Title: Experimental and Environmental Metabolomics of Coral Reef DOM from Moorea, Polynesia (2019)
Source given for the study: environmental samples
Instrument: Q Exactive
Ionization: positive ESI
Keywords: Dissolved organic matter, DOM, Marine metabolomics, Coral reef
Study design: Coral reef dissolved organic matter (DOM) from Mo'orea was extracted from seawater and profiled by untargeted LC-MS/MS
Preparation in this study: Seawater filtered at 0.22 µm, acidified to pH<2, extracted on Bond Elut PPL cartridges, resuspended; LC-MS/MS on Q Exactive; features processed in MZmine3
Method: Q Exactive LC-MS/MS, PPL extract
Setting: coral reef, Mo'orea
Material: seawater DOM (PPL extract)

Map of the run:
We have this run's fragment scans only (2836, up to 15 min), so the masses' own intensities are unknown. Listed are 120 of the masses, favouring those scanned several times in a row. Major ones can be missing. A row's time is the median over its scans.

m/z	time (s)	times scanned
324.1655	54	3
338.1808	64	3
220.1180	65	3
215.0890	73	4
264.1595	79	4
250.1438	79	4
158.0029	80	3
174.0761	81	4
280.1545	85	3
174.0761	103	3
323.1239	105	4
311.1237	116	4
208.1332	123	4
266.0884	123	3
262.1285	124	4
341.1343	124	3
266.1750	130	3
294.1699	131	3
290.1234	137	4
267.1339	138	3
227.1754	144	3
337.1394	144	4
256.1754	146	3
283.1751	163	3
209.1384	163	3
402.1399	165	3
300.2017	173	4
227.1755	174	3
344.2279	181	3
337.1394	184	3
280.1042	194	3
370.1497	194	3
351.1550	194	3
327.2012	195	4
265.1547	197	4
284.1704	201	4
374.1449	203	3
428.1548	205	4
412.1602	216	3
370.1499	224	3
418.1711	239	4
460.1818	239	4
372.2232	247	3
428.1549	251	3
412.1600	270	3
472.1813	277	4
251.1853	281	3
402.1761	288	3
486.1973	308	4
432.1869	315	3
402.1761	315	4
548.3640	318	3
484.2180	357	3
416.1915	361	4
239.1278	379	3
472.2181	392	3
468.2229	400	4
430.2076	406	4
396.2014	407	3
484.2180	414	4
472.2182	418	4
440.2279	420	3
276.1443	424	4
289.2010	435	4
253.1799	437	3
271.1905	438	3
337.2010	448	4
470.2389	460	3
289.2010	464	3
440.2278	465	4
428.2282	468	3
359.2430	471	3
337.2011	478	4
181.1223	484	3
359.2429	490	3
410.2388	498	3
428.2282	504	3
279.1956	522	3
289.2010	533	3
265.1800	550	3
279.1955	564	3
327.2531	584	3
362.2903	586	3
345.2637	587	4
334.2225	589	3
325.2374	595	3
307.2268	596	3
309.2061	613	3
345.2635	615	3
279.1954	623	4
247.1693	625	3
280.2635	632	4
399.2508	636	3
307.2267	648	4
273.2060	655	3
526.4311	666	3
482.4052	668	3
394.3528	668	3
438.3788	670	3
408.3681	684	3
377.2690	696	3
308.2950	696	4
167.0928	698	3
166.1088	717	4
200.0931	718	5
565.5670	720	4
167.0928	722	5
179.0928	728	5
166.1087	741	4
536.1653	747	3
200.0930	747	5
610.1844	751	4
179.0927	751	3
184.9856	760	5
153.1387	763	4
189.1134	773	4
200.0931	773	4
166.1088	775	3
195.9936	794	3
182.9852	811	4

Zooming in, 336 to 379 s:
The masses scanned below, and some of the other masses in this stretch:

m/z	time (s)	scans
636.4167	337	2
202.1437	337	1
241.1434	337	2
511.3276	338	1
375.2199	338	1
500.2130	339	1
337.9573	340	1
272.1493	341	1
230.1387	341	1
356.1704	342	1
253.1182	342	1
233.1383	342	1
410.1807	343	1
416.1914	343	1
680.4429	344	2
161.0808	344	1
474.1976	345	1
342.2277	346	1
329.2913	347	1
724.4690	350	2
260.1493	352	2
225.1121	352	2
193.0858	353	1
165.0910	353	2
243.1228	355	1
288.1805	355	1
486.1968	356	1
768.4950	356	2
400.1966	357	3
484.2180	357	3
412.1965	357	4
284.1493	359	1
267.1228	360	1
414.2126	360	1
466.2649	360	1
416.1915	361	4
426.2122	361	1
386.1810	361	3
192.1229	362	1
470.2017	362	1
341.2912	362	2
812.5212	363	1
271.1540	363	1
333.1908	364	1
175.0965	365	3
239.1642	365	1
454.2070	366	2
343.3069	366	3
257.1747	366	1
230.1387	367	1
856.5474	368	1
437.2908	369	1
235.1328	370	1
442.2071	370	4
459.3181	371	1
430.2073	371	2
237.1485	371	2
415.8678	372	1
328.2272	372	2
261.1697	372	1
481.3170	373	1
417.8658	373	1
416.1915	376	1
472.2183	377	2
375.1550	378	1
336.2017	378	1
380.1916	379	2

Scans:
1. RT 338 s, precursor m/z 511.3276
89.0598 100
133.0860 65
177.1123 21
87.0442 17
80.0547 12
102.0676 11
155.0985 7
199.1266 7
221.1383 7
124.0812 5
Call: Tentative formulas, best first: C28H47O8+ 0.20. By mass alone: 133.0860 C6H13O3+, 89.0598 C4H9O2+, 87.0442 C4H7O2+. Possible markers: 133.0860 (polyethylene glycol unit), 89.0598 (polyethylene glycol unit).

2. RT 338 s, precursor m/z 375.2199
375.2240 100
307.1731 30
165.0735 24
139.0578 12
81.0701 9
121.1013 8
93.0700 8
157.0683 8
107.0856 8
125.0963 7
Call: Tentative formulas, best first: C19H35O5S+ 0.41. By mass alone: 125.0963 C8H13O+, 121.1013 C9H13+, 107.0856 C8H11+, 93.0700 C7H9+, 81.0701 C6H9+.

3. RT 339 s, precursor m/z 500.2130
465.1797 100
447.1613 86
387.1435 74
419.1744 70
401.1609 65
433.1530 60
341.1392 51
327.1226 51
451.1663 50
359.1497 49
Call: The ion is C23H34NO11+.
Assigned peaks: 341.1392 = C20H21O5+ | 359.1497 = C20H23O6+ | 387.1435 = C21H23O7+ | 401.1609 = C22H25O7+

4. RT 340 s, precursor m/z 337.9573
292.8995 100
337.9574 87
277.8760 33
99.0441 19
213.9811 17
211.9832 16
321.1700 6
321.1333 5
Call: Tentative formulas, best first: C14H10BrClNO2+ 0.73. Top candidate: [M+H]+ of C14H9BrClNO2. Mass differences fit C2H7N to 292.8995. By mass alone: 99.0441 C5H7O2+.

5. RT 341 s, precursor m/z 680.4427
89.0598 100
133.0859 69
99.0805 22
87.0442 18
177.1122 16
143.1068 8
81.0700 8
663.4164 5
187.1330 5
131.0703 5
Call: Tentatively OCCOCCOCCOCCOCCOCCOCCCCOCCOCCOCCOCCOCCOCCOCCO or a related isomer (C30H62O15, [M+NH4]+).
Assigned peaks: 81.0700 = C6H9+ | 87.0442 = C4H7O2+ | 89.0598 = C4H9O2+ | 99.0805 = C6H11O+ | 131.0703 = C6H11O3+ | 133.0859 = C6H13O3+ | 143.1068 = C8H15O2+ | 177.1122 = C8H17O4+ | 187.1330 = C10H19O3+ | 663.4164 = C30H63O15+ (NH3 lost)

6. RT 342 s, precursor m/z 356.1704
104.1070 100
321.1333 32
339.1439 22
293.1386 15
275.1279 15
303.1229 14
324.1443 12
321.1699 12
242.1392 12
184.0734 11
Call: The ion is C17H26NO7+.
Assigned peaks: 242.1392 = C12H20NO4+ (C5H6O3 lost) | 275.1279 = C16H19O4+ | 293.1386 = C16H21O5+ (CH5NO2 lost) | 303.1229 = C17H19O5+ (2 H2O + NH3 lost) | 321.1333 = C17H21O6+ (H2O + NH3 lost) | 324.1443 = C16H22NO6+ (CH4O lost) | 339.1439 = C17H23O7+ (NH3 lost)

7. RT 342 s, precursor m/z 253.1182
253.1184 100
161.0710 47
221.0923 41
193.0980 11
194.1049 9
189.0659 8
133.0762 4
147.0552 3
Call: Ion C12H17N2O4+, likely [M+H]+ of C12H16N2O4; structure open.
Assigned peaks: 133.0762 = C8H9N2+ (C4H8O4 lost) | 147.0552 = C8H7N2O+ (C4H10O3 lost) | 161.0710 = C9H9N2O+ (C3H8O3 lost) | 189.0659 = C10H9N2O2+ | 193.0980 = C10H13N2O2+ (C2H4O2 lost) | 194.1049 = C10H14N2O2+• | 221.0923 = C11H13N2O3+ (CH4O lost) | 253.1184 = C12H17N2O4+ precursor
Ranked candidates for C12H16N2O4 [M+H]+: methyl 3-[5-(3-methoxy-3-oxopropyl)pyrazin-2-yl]propanoate, COC(=O)CCc1cnc(CCC(=O)OC)cn1: 0.11 | something else: 0.89

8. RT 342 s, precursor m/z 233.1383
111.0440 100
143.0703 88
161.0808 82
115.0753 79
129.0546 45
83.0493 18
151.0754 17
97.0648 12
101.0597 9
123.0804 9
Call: Ion C11H21O5+, likely [M+H]+ of C11H20O5; structure open.
Assigned peaks: 83.0493 = C5H7O+ (C6H14O4 lost) | 97.0648 = C6H9O+ (C5H12O4 lost) | 101.0597 = C5H9O2+ (C6H12O3 lost) | 111.0440 = C6H7O2+ | 115.0753 = C6H11O2+ (C5H10O3 lost) | 123.0804 = C8H11O+ | 129.0546 = C6H9O3+ (C5H12O2 lost) | 143.0703 = C7H11O3+ (C4H10O2 lost) | 151.0754 = C9H11O2+ | 161.0808 = C7H13O4+ (C4H8O lost)
Ranked candidates for C11H20O5 [M+H]+: 6-O-(4-hydroxybutyl) 1-O-methyl hexanedioate, COC(=O)CCCCC(=O)OCCCCO: 0.15 | 7-(4-hydroxybutoxy)-7-oxoheptanoic acid, O=C(O)CCCCCC(=O)OCCCCO: 0.09 | 7-(3-hydroxybutoxy)-7-oxoheptanoic acid, CC(O)CCOC(=O)CCCCCC(=O)O: 0.04 | something else: 0.72

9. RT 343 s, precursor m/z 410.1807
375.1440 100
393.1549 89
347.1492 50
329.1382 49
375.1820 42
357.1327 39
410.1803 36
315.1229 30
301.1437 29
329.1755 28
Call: The ion is C20H28NO8+.
Assigned peaks: 301.1437 = C18H21O4+ (C2H7NO4 lost) | 315.1229 = C18H19O5+ | 329.1382 = C19H21O5+ | 347.1492 = C19H23O6+ (CH5NO2 lost) | 357.1327 = C20H21O6+ (2 H2O + NH3 lost) | 375.1440 = C20H23O7+ (H2O + NH3 lost) | 393.1549 = C20H25O8+ (NH3 lost) | 410.1803 = C20H28NO8+ precursor

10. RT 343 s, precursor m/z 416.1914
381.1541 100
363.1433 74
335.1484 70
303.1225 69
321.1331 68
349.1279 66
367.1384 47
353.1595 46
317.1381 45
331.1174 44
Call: Ion C19H30NO9+, likely [M+NH4]+ of C19H26O9; structure open.
Assigned peaks: 303.1225 = C17H19O5+ | 317.1381 = C18H21O5+ | 321.1331 = C17H21O6+ | 331.1174 = C18H19O6+ | 335.1484 = C18H23O6+ | 349.1279 = C18H21O7+ | 353.1595 = C18H25O7+ (CH5NO2 lost) | 363.1433 = C19H23O7+ (2 H2O + NH3 lost) | 367.1384 = C18H23O8+ | 381.1541 = C19H25O8+ (H2O + NH3 lost)

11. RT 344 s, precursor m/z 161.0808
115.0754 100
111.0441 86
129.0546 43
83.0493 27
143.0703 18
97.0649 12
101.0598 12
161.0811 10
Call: The ion is C7H13O4+.
Assigned peaks: 83.0493 = C5H7O+ (C2H6O3 lost) | 97.0649 = C6H9O+ (CH2O2 + H2O lost) | 101.0598 = C5H9O2+ (C2H4O2 lost) | 111.0441 = C6H7O2+ | 115.0754 = C6H11O2+ (CH2O2 lost) | 129.0546 = C6H9O3+ (CH4O lost) | 143.0703 = C7H11O3+ (H2O lost) | 161.0811 = C7H13O4+ precursor

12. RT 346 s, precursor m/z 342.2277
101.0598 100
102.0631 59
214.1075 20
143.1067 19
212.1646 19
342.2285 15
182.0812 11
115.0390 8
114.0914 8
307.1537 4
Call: Best ion formula, uncertain: C18H32NO5+. Another ion of the same compound would help confirm this.
Assigned peaks: 101.0598 = C5H9O2+ | 115.0390 = C5H7O3+ | 143.1067 = C8H15O2+ (C10H17NO3 lost) | 182.0812 = C9H12NO3+ (C9H20O2 lost) | 212.1646 = C12H22NO2+ (C6H10O3 lost) | 214.1075 = C10H16NO4+ (C8H16O lost) | 342.2285 = C18H32NO5+ precursor

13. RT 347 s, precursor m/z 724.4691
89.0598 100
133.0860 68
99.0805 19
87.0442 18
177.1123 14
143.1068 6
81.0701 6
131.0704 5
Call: Best ion formula, uncertain: C32H70NO16+.
Assigned peaks: 81.0701 = C6H9+ | 87.0442 = C4H7O2+ | 89.0598 = C4H9O2+ | 99.0805 = C6H11O+ | 131.0704 = C6H11O3+ | 133.0860 = C6H13O3+ | 143.1068 = C8H15O2+ | 177.1123 = C8H17O4+
Ranked candidates for C32H66O16 [M+NH4]+: OCCOCCOCCOCCOCCOCCOCCOCCCCOCCOCCOCCOCCOCCOCCOCCO (in silico): 0.11 | CCOCCOCCOCCOCCOCCOCCOCCOCCOCCOCCOCCOCCOCCOCCOCCO: 0.04 | something else: 0.85

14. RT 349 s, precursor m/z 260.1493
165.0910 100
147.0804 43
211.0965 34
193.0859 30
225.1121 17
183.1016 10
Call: The ion is C12H22NO5+.
Assigned peaks: 147.0804 = C10H11O+ | 165.0910 = C10H13O2+ | 183.1016 = C10H15O3+ (C2H7NO2 lost) | 193.0859 = C11H13O3+ | 211.0965 = C11H15O4+ | 225.1121 = C12H17O4+ (H2O + NH3 lost)

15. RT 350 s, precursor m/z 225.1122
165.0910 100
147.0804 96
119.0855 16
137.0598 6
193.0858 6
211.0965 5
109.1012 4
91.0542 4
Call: The ion is C12H17O4+.
Assigned peaks: 91.0542 = C7H7+ (C5H10O4 lost) | 109.1012 = C8H13+ (C4H4O4 lost) | 119.0855 = C9H11+ (C3H6O4 lost) | 137.0598 = C8H9O2+ (C4H8O2 lost) | 147.0804 = C10H11O+ (C2H6O3 lost) | 165.0910 = C10H13O2+ (C2H4O2 lost) | 193.0858 = C11H13O3+ (CH4O lost) | 211.0965 = C11H15O4+ (CH2 lost)

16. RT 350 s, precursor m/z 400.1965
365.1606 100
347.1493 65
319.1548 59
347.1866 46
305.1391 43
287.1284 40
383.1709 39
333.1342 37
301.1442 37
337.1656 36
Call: Ion C19H30NO8+, likely [M+NH4]+ of C19H26O8; structure open.
Assigned peaks: 287.1284 = C17H19O4+ | 301.1442 = C18H21O4+ | 305.1391 = C17H21O5+ | 319.1548 = C18H23O5+ | 333.1342 = C18H21O6+ | 337.1656 = C18H25O6+ (CH5NO2 lost) | 347.1493 = C19H23O6+ (2 H2O + NH3 lost) | 365.1606 = C19H25O7+ (H2O + NH3 lost) | 383.1709 = C19H27O8+ (NH3 lost)

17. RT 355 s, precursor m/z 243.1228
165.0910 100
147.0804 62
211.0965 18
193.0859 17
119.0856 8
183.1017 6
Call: Ion C12H19O5+, likely [M+H]+ of C12H18O5; structure open.
Assigned peaks: 119.0856 = C9H11+ (C3H8O5 lost) | 147.0804 = C10H11O+ | 165.0910 = C10H13O2+ (C2H6O3 lost) | 183.1017 = C10H15O3+ (C2H4O2 lost) | 193.0859 = C11H13O3+ | 211.0965 = C11H15O4+ (CH4O lost)

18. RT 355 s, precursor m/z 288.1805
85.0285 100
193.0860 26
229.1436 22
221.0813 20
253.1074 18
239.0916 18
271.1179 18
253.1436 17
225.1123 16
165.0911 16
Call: Best ion formula, uncertain: C14H26NO5+.
Assigned peaks: 85.0285 = C4H5O2+ | 193.0860 = C11H13O3+ | 225.1123 = C12H17O4+ | 229.1436 = C12H21O4+ (C2H5NO lost) | 253.1436 = C14H21O4+ (H2O + NH3 lost)

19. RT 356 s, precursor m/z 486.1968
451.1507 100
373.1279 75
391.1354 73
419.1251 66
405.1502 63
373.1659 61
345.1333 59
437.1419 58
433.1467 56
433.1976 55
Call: Ion C22H32NO11+, likely [M+NH4]+ of C22H28O11; structure open.
Assigned peaks: 345.1333 = C19H21O6+ | 373.1279 = C20H21O7+ | 373.1659 = C21H25O6+

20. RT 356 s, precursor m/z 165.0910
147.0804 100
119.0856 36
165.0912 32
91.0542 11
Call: The ion is C10H13O2+.
Assigned peaks: 91.0542 = C7H7+ (C3H6O2 lost) | 119.0856 = C9H11+ (CH2O2 lost) | 147.0804 = C10H11O+ (H2O lost) | 165.0912 = C10H13O2+ precursor

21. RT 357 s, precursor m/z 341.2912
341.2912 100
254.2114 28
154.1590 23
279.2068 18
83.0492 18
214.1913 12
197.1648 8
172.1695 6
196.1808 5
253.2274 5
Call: Ion C18H37N4O2+, likely [M+H]+ of C18H36N4O2; structure open.
Assigned peaks: 83.0492 = C5H7O+ | 154.1590 = C10H20N+ (C8H17N3O2 lost) | 172.1695 = C10H22NO+ (C8H15N3O lost) | 196.1808 = C11H22N3+ (C7H15NO2 lost) | 197.1648 = C11H21N2O+ (C7H16N2O lost) | 214.1913 = C11H24N3O+ (C7H13NO lost) | 253.2274 = C15H29N2O+ (C3H8N2O lost) | 254.2114 = C15H28NO2+ (C3H9N3 lost) | 341.2912 = C18H37N4O2+ precursor

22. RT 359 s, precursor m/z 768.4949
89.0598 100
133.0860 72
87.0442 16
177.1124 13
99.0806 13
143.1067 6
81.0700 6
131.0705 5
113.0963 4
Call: Ion C34H74NO17+, likely [M+NH4]+ of C34H70O17; structure open. Class: Organooxygen compounds.
Assigned peaks: 81.0700 = C6H9+ | 87.0442 = C4H7O2+ | 89.0598 = C4H9O2+ | 99.0806 = C6H11O+ | 113.0963 = C7H13O+ | 131.0705 = C6H11O3+ | 133.0860 = C6H13O3+ | 143.1067 = C8H15O2+ | 177.1124 = C8H17O4+
Ranked candidates for C34H70O17 [M+NH4]+: CCC(CO)(COCCOCCOCCOCCOCCOCCOCCO)COCCOCCOCCOCCOCCOCCOCCO (in silico): 0.07 | CCC(COCCOCCOCCOCCO)(COCCOCCOCCOCCOCCO)COCCOCCOCCOCCOCCO (in silico): 0.04 | something else: 0.89

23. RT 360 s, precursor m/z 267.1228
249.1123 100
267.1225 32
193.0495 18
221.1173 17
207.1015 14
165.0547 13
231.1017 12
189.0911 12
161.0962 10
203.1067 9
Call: Ion C14H19O5+, likely [M+H]+ of C14H18O5; structure open.
Assigned peaks: 161.0962 = C11H13O+ (C3H6O4 lost) | 165.0547 = C9H9O3+ (C5H10O2 lost) | 189.0911 = C12H13O2+ (C2H6O3 lost) | 193.0495 = C10H9O4+ (C4H10O lost) | 203.1067 = C13H15O2+ (CH2O2 + H2O lost) | 207.1015 = C12H15O3+ (C2H4O2 lost) | 221.1173 = C13H17O3+ (CH2O2 lost) | 231.1017 = C14H15O3+ (2 H2O lost) | 249.1123 = C14H17O4+ (H2O lost) | 267.1225 = C14H19O5+ precursor

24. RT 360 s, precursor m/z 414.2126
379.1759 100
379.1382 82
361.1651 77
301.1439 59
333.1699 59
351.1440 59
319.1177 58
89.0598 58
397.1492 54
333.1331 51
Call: Ion C20H32NO8+, likely [M+NH4]+ of C20H28O8; structure open.
Assigned peaks: 89.0598 = C4H9O2+ | 301.1439 = C18H21O4+ | 319.1177 = C17H19O6+ | 333.1331 = C18H21O6+ | 333.1699 = C19H25O5+ | 351.1440 = C18H23O7+ | 361.1651 = C20H25O6+ (2 H2O + NH3 lost) | 379.1759 = C20H27O7+ (H2O + NH3 lost)

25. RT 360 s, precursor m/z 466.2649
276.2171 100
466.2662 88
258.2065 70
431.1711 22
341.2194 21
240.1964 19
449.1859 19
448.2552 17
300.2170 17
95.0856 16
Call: Formula only (level 4): ion C21H40NO10+; adduct uncertain.
Assigned peaks: 95.0856 = C7H11+ | 240.1964 = C14H26NO2+ | 258.2065 = C14H28NO3+ | 276.2171 = C14H30NO4+ (C7H10O6 lost) | 300.2170 = C16H30NO4+ (C5H10O6 lost) | 341.2194 = C18H31NO5+• | 448.2552 = C21H38NO9+ (H2O lost) | 466.2662 = C21H40NO10+ precursor

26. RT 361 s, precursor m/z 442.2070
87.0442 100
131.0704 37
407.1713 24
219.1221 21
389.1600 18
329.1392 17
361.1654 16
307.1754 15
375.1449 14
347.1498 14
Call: The ion is C21H32NO9+.
Assigned peaks: 87.0442 = C4H7O2+ | 131.0704 = C6H11O3+ | 219.1221 = C10H19O5+ | 307.1754 = C14H27O7+ (C7H5NO2 lost) | 329.1392 = C19H21O5+ | 347.1498 = C19H23O6+ | 361.1654 = C20H25O6+ | 375.1449 = C20H23O7+ | 389.1600 = C21H25O7+ (2 H2O + NH3 lost) | 407.1713 = C21H27O8+ (H2O + NH3 lost)

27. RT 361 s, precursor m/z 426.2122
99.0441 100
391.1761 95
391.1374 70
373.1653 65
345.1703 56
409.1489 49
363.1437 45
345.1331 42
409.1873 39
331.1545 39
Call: Ion C21H32NO8+, likely [M+NH4]+ of C21H28O8; structure open.
Assigned peaks: 99.0441 = C5H7O2+ | 331.1545 = C19H23O5+ | 345.1331 = C19H21O6+ | 345.1703 = C20H25O5+ | 363.1437 = C19H23O7+ | 373.1653 = C21H25O6+ (2 H2O + NH3 lost) | 391.1761 = C21H27O7+ (H2O + NH3 lost)

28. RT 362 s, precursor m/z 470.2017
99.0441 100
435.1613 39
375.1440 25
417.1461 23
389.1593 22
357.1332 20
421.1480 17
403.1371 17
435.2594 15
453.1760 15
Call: Ion C22H32NO10+, likely [M+NH4]+ of C22H28O10; structure open.
Assigned peaks: 99.0441 = C5H7O2+ | 357.1332 = C20H21O6+ | 375.1440 = C20H23O7+ | 389.1593 = C21H25O7+ | 453.1760 = C22H29O10+ (NH3 lost)

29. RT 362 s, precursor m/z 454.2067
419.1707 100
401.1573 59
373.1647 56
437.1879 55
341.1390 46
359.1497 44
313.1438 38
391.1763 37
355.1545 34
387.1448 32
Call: Ion C22H32NO9+, likely [M+NH4]+ of C22H28O9; structure open. Class: Prenol lipids.
Assigned peaks: 313.1438 = C19H21O4+ | 341.1390 = C20H21O5+ | 355.1545 = C21H23O5+ | 359.1497 = C20H23O6+ | 373.1647 = C21H25O6+ | 387.1448 = C21H23O7+ | 391.1763 = C21H27O7+ (CH5NO2 lost) | 419.1707 = C22H27O8+ (H2O + NH3 lost)

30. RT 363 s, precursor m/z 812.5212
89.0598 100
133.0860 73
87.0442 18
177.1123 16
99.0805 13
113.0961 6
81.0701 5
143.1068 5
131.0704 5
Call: Ion C36H78NO18+, likely [M+NH4]+ of C36H74O18; structure open.
Assigned peaks: 81.0701 = C6H9+ | 87.0442 = C4H7O2+ | 89.0598 = C4H9O2+ | 99.0805 = C6H11O+ | 113.0961 = C7H13O+ | 131.0704 = C6H11O3+ | 133.0860 = C6H13O3+ | 143.1068 = C8H15O2+ | 177.1123 = C8H17O4+

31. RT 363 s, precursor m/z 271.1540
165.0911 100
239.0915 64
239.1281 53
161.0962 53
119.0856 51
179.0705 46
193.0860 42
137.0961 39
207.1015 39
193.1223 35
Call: Ion C14H23O5+, likely [M+H]+ of C14H22O5; structure open.
Assigned peaks: 119.0856 = C9H11+ (C5H12O5 lost) | 137.0961 = C9H13O+ (C5H10O4 lost) | 161.0962 = C11H13O+ | 165.0911 = C10H13O2+ (C4H10O3 lost) | 193.0860 = C11H13O3+ | 193.1223 = C12H17O2+ (C2H6O3 lost) | 207.1015 = C12H15O3+ | 239.1281 = C13H19O4+ (CH4O lost)

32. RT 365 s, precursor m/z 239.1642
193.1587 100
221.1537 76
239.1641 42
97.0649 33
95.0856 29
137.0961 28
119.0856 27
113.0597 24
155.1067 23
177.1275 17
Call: The ion is C14H23O3+.
Assigned peaks: 95.0856 = C7H11+ (C7H12O3 lost) | 97.0649 = C6H9O+ (C8H14O2 lost) | 113.0597 = C6H9O2+ (C8H14O lost) | 119.0856 = C9H11+ (C5H12O3 lost) | 137.0961 = C9H13O+ (C5H10O2 lost) | 155.1067 = C9H15O2+ (C5H8O lost) | 177.1275 = C12H17O+ (C2H6O2 lost) | 193.1587 = C13H21O+ (CH2O2 lost) | 221.1537 = C14H21O2+ (H2O lost) | 239.1641 = C14H23O3+ precursor

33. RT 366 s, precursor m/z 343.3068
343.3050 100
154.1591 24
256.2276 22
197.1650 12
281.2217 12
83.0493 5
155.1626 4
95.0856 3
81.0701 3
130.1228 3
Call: Tentative formulas, best first: C18H39N4O2+ 0.14. By mass alone: 154.1591 C10H20N+, 130.1228 C7H16NO+, 95.0856 C7H11+, 83.0493 C5H7O+, 81.0701 C6H9+.

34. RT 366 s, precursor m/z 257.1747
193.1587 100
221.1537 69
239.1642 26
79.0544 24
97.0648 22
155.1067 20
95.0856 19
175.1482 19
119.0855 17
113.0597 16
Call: The ion is C14H25O4+.
Assigned peaks: 79.0544 = C6H7+ (C8H18O4 lost) | 95.0856 = C7H11+ (C7H14O4 lost) | 97.0648 = C6H9O+ (C8H16O3 lost) | 113.0597 = C6H9O2+ (C8H16O2 lost) | 119.0855 = C9H11+ | 155.1067 = C9H15O2+ (C5H10O2 lost) | 175.1482 = C13H19+ | 193.1587 = C13H21O+ (CH2O2 + H2O lost) | 221.1537 = C14H21O2+ (2 H2O lost) | 239.1642 = C14H23O3+ (H2O lost)

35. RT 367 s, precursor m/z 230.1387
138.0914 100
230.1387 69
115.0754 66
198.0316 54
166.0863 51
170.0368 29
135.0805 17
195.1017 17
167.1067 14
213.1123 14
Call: The ion is C11H20NO4+.
Assigned peaks: 115.0754 = C6H11O2+ (C5H9NO2 lost) | 135.0805 = C9H11O+ | 138.0914 = C8H12NO+ (C3H8O3 lost) | 166.0863 = C9H12NO2+ | 167.1067 = C10H15O2+ (CH5NO2 lost) | 195.1017 = C11H15O3+ (H2O + NH3 lost) | 213.1123 = C11H17O4+ (NH3 lost) | 230.1387 = C11H20NO4+ precursor

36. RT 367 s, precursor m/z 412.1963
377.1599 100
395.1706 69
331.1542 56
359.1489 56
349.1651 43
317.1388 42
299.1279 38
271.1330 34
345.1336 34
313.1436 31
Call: Ion C20H30NO8+, likely [M+NH4]+ of C20H26O8; structure open.
Assigned peaks: 271.1330 = C17H19O3+ | 299.1279 = C18H19O4+ | 313.1436 = C19H21O4+ | 317.1388 = C18H21O5+ | 331.1542 = C19H23O5+ | 345.1336 = C19H21O6+ | 349.1651 = C19H25O6+ (CH5NO2 lost) | 359.1489 = C20H23O6+ (2 H2O + NH3 lost) | 377.1599 = C20H25O7+ (H2O + NH3 lost) | 395.1706 = C20H27O8+ (NH3 lost)

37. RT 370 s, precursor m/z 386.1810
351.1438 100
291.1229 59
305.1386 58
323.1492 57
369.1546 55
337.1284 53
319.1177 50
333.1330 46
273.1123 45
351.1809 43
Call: The ion is C18H28NO8+.
Assigned peaks: 273.1123 = C16H17O4+ | 291.1229 = C16H19O5+ | 305.1386 = C17H21O5+ | 319.1177 = C17H19O6+ | 323.1492 = C17H23O6+ (CH5NO2 lost) | 333.1330 = C18H21O6+ (2 H2O + NH3 lost) | 337.1284 = C17H21O7+ | 351.1438 = C18H23O7+ (H2O + NH3 lost) | 369.1546 = C18H25O8+ (NH3 lost)

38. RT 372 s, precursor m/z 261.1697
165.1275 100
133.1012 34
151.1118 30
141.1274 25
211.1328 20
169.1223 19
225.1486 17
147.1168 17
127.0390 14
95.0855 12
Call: Ion C13H25O5+, likely [M+H]+ of C13H24O5; structure open.
Assigned peaks: 95.0855 = C7H11+ (C6H14O5 lost) | 127.0390 = C6H7O3+ | 133.1012 = C10H13+ | 141.1274 = C9H17O+ (C4H8O4 lost) | 147.1168 = C11H15+ | 151.1118 = C10H15O+ | 165.1275 = C11H17O+ | 169.1223 = C10H17O2+ (C3H8O3 lost) | 211.1328 = C12H19O3+ | 225.1486 = C13H21O3+ (2 H2O lost)

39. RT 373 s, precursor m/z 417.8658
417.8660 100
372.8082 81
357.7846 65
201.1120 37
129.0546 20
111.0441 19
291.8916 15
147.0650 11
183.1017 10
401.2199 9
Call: Mass differences fit C2H7N to 372.8082. By mass alone: 147.0650 C6H11O4+, 129.0546 C6H9O3+, 111.0441 C6H7O2+.

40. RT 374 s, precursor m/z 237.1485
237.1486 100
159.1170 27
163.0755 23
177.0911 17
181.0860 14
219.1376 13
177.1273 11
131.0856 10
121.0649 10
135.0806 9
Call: Ion C14H21O3+, likely [M+H]+ of C14H20O3; structure open.
Assigned peaks: 121.0649 = C8H9O+ (C6H12O2 lost) | 131.0856 = C10H11+ (C4H10O3 lost) | 135.0806 = C9H11O+ (C5H10O2 lost) | 159.1170 = C12H15+ (C2H6O3 lost) | 163.0755 = C10H11O2+ (C4H10O lost) | 177.0911 = C11H13O2+ (C3H8O lost) | 177.1273 = C12H17O+ (C2H4O2 lost) | 181.0860 = C10H13O3+ (C4H8 lost) | 219.1376 = C14H19O2+ (H2O lost) | 237.1486 = C14H21O3+ precursor

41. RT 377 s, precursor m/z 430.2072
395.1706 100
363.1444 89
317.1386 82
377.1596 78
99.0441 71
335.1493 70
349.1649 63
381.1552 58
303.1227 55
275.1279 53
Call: Ion C20H32NO9+, likely [M+NH4]+ of C20H28O9; structure open.
Assigned peaks: 99.0441 = C5H7O2+ | 303.1227 = C17H19O5+ | 317.1386 = C18H21O5+ | 335.1493 = C18H23O6+ | 349.1649 = C19H25O6+ | 363.1444 = C19H23O7+ | 377.1596 = C20H25O7+ (2 H2O + NH3 lost) | 381.1552 = C19H25O8+ | 395.1706 = C20H27O8+ (H2O + NH3 lost)

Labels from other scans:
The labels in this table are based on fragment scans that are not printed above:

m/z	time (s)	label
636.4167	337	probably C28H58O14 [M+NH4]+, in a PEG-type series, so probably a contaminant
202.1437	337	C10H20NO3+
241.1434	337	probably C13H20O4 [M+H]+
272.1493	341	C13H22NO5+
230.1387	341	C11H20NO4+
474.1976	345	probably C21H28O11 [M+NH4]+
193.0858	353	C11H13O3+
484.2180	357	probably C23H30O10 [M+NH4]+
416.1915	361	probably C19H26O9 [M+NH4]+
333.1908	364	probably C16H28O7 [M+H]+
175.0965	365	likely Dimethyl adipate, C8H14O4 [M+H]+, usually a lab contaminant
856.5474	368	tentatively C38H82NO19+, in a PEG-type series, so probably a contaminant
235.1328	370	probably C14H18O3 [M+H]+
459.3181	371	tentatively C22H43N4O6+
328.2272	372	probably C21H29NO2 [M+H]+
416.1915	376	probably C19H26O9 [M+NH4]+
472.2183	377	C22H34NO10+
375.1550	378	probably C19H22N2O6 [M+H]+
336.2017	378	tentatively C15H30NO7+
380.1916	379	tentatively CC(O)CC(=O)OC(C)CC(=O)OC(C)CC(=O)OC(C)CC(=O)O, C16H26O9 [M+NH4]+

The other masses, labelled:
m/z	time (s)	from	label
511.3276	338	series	likely an ethoxylated polymer, in a series 44.026 Da apart in neutral mass
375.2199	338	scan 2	not assigned
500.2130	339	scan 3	C23H34NO11+
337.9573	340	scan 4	not assigned
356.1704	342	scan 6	C17H26NO7+
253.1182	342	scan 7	probably C12H16N2O4 [M+H]+
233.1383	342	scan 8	probably C11H20O5 [M+H]+
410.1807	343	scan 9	C20H28NO8+
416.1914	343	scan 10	probably C19H26O9 [M+NH4]+
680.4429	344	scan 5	tentatively OCCOCCOCCOCCOCCOCCOCCCCOCCOCCOCCOCCOCCOCCOCCO or an isomer, C30H62O15 [M+NH4]+, usually a lab contaminant
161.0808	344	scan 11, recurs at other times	C7H13O4+ (perhaps background, or a peak's tail)
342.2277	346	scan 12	tentatively C18H32NO5+
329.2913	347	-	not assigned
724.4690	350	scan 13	tentatively C32H70NO16+, in a PEG-type series, so probably a contaminant
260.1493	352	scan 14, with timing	probably [M+NH4]+ of the molecule that gives 243.1228 (C12H18O5)
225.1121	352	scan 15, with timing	probably [M+H-H2O]+ of the molecule that gives 243.1228 (C12H18O5)
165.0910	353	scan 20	C10H13O2+
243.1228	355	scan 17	probably C12H18O5 [M+H]+
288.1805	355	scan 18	tentatively C14H26NO5+
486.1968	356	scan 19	probably C22H28O11 [M+NH4]+
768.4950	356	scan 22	probably C34H70O17 [M+NH4]+, in a PEG-type series, so probably a contaminant
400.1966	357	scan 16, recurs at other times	probably C19H26O8 [M+NH4]+ (perhaps background, or a peak's tail)
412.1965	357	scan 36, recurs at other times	probably C20H26O8 [M+NH4]+ (perhaps background, or a peak's tail)
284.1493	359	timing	probably [M+NH4]+ of the molecule that gives 267.1228 (C14H18O5)
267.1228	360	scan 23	probably C14H18O5 [M+H]+
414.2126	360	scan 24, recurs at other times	probably C20H28O8 [M+NH4]+ (perhaps background, or a peak's tail)
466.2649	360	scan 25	C21H40NO10+
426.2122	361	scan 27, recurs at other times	probably C21H28O8 [M+NH4]+ (perhaps background, or a peak's tail)
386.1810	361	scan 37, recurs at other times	C18H28NO8+ (perhaps background, or a peak's tail)
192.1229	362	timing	probably [M+NH4]+ of the molecule that gives 175.0965 (likely Dimethyl adipate), usually a lab contaminant
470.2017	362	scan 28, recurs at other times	probably C22H28O10 [M+NH4]+ (perhaps background, or a peak's tail)
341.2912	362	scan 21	probably C18H36N4O2 [M+H]+
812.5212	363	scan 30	probably C36H74O18 [M+NH4]+, in a PEG-type series, so probably a contaminant
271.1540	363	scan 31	probably C14H22O5 [M+H]+
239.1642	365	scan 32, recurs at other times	C14H23O3+ (perhaps background, or a peak's tail)
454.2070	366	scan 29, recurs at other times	probably C22H28O9 [M+NH4]+ (perhaps background, or a peak's tail)
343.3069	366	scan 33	not assigned
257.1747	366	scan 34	C14H25O4+
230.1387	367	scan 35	C11H20NO4+
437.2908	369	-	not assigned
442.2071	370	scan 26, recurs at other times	C21H32NO9+ (perhaps background, or a peak's tail)
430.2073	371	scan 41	probably C20H28O9 [M+NH4]+
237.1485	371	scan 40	probably C14H20O3 [M+H]+
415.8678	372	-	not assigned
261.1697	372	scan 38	probably C13H24O5 [M+H]+
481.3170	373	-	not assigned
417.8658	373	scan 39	not assigned

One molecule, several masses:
- At 355 s, 3 masses probably come from one molecule, C12H18O5: 243.1228 [M+H]+, 260.1493 [M+NH4]+ and 225.1121 [M+H-H2O]+.
- At 360 s, 2 masses probably come from one molecule, C14H18O5: 267.1228 [M+H]+ and 284.1493 [M+NH4]+.
- At 365 s, 2 masses probably come from one molecule, likely Dimethyl adipate (C8H14O4), usually a lab contaminant: 175.0965 [M+H]+ and 192.1229 [M+NH4]+.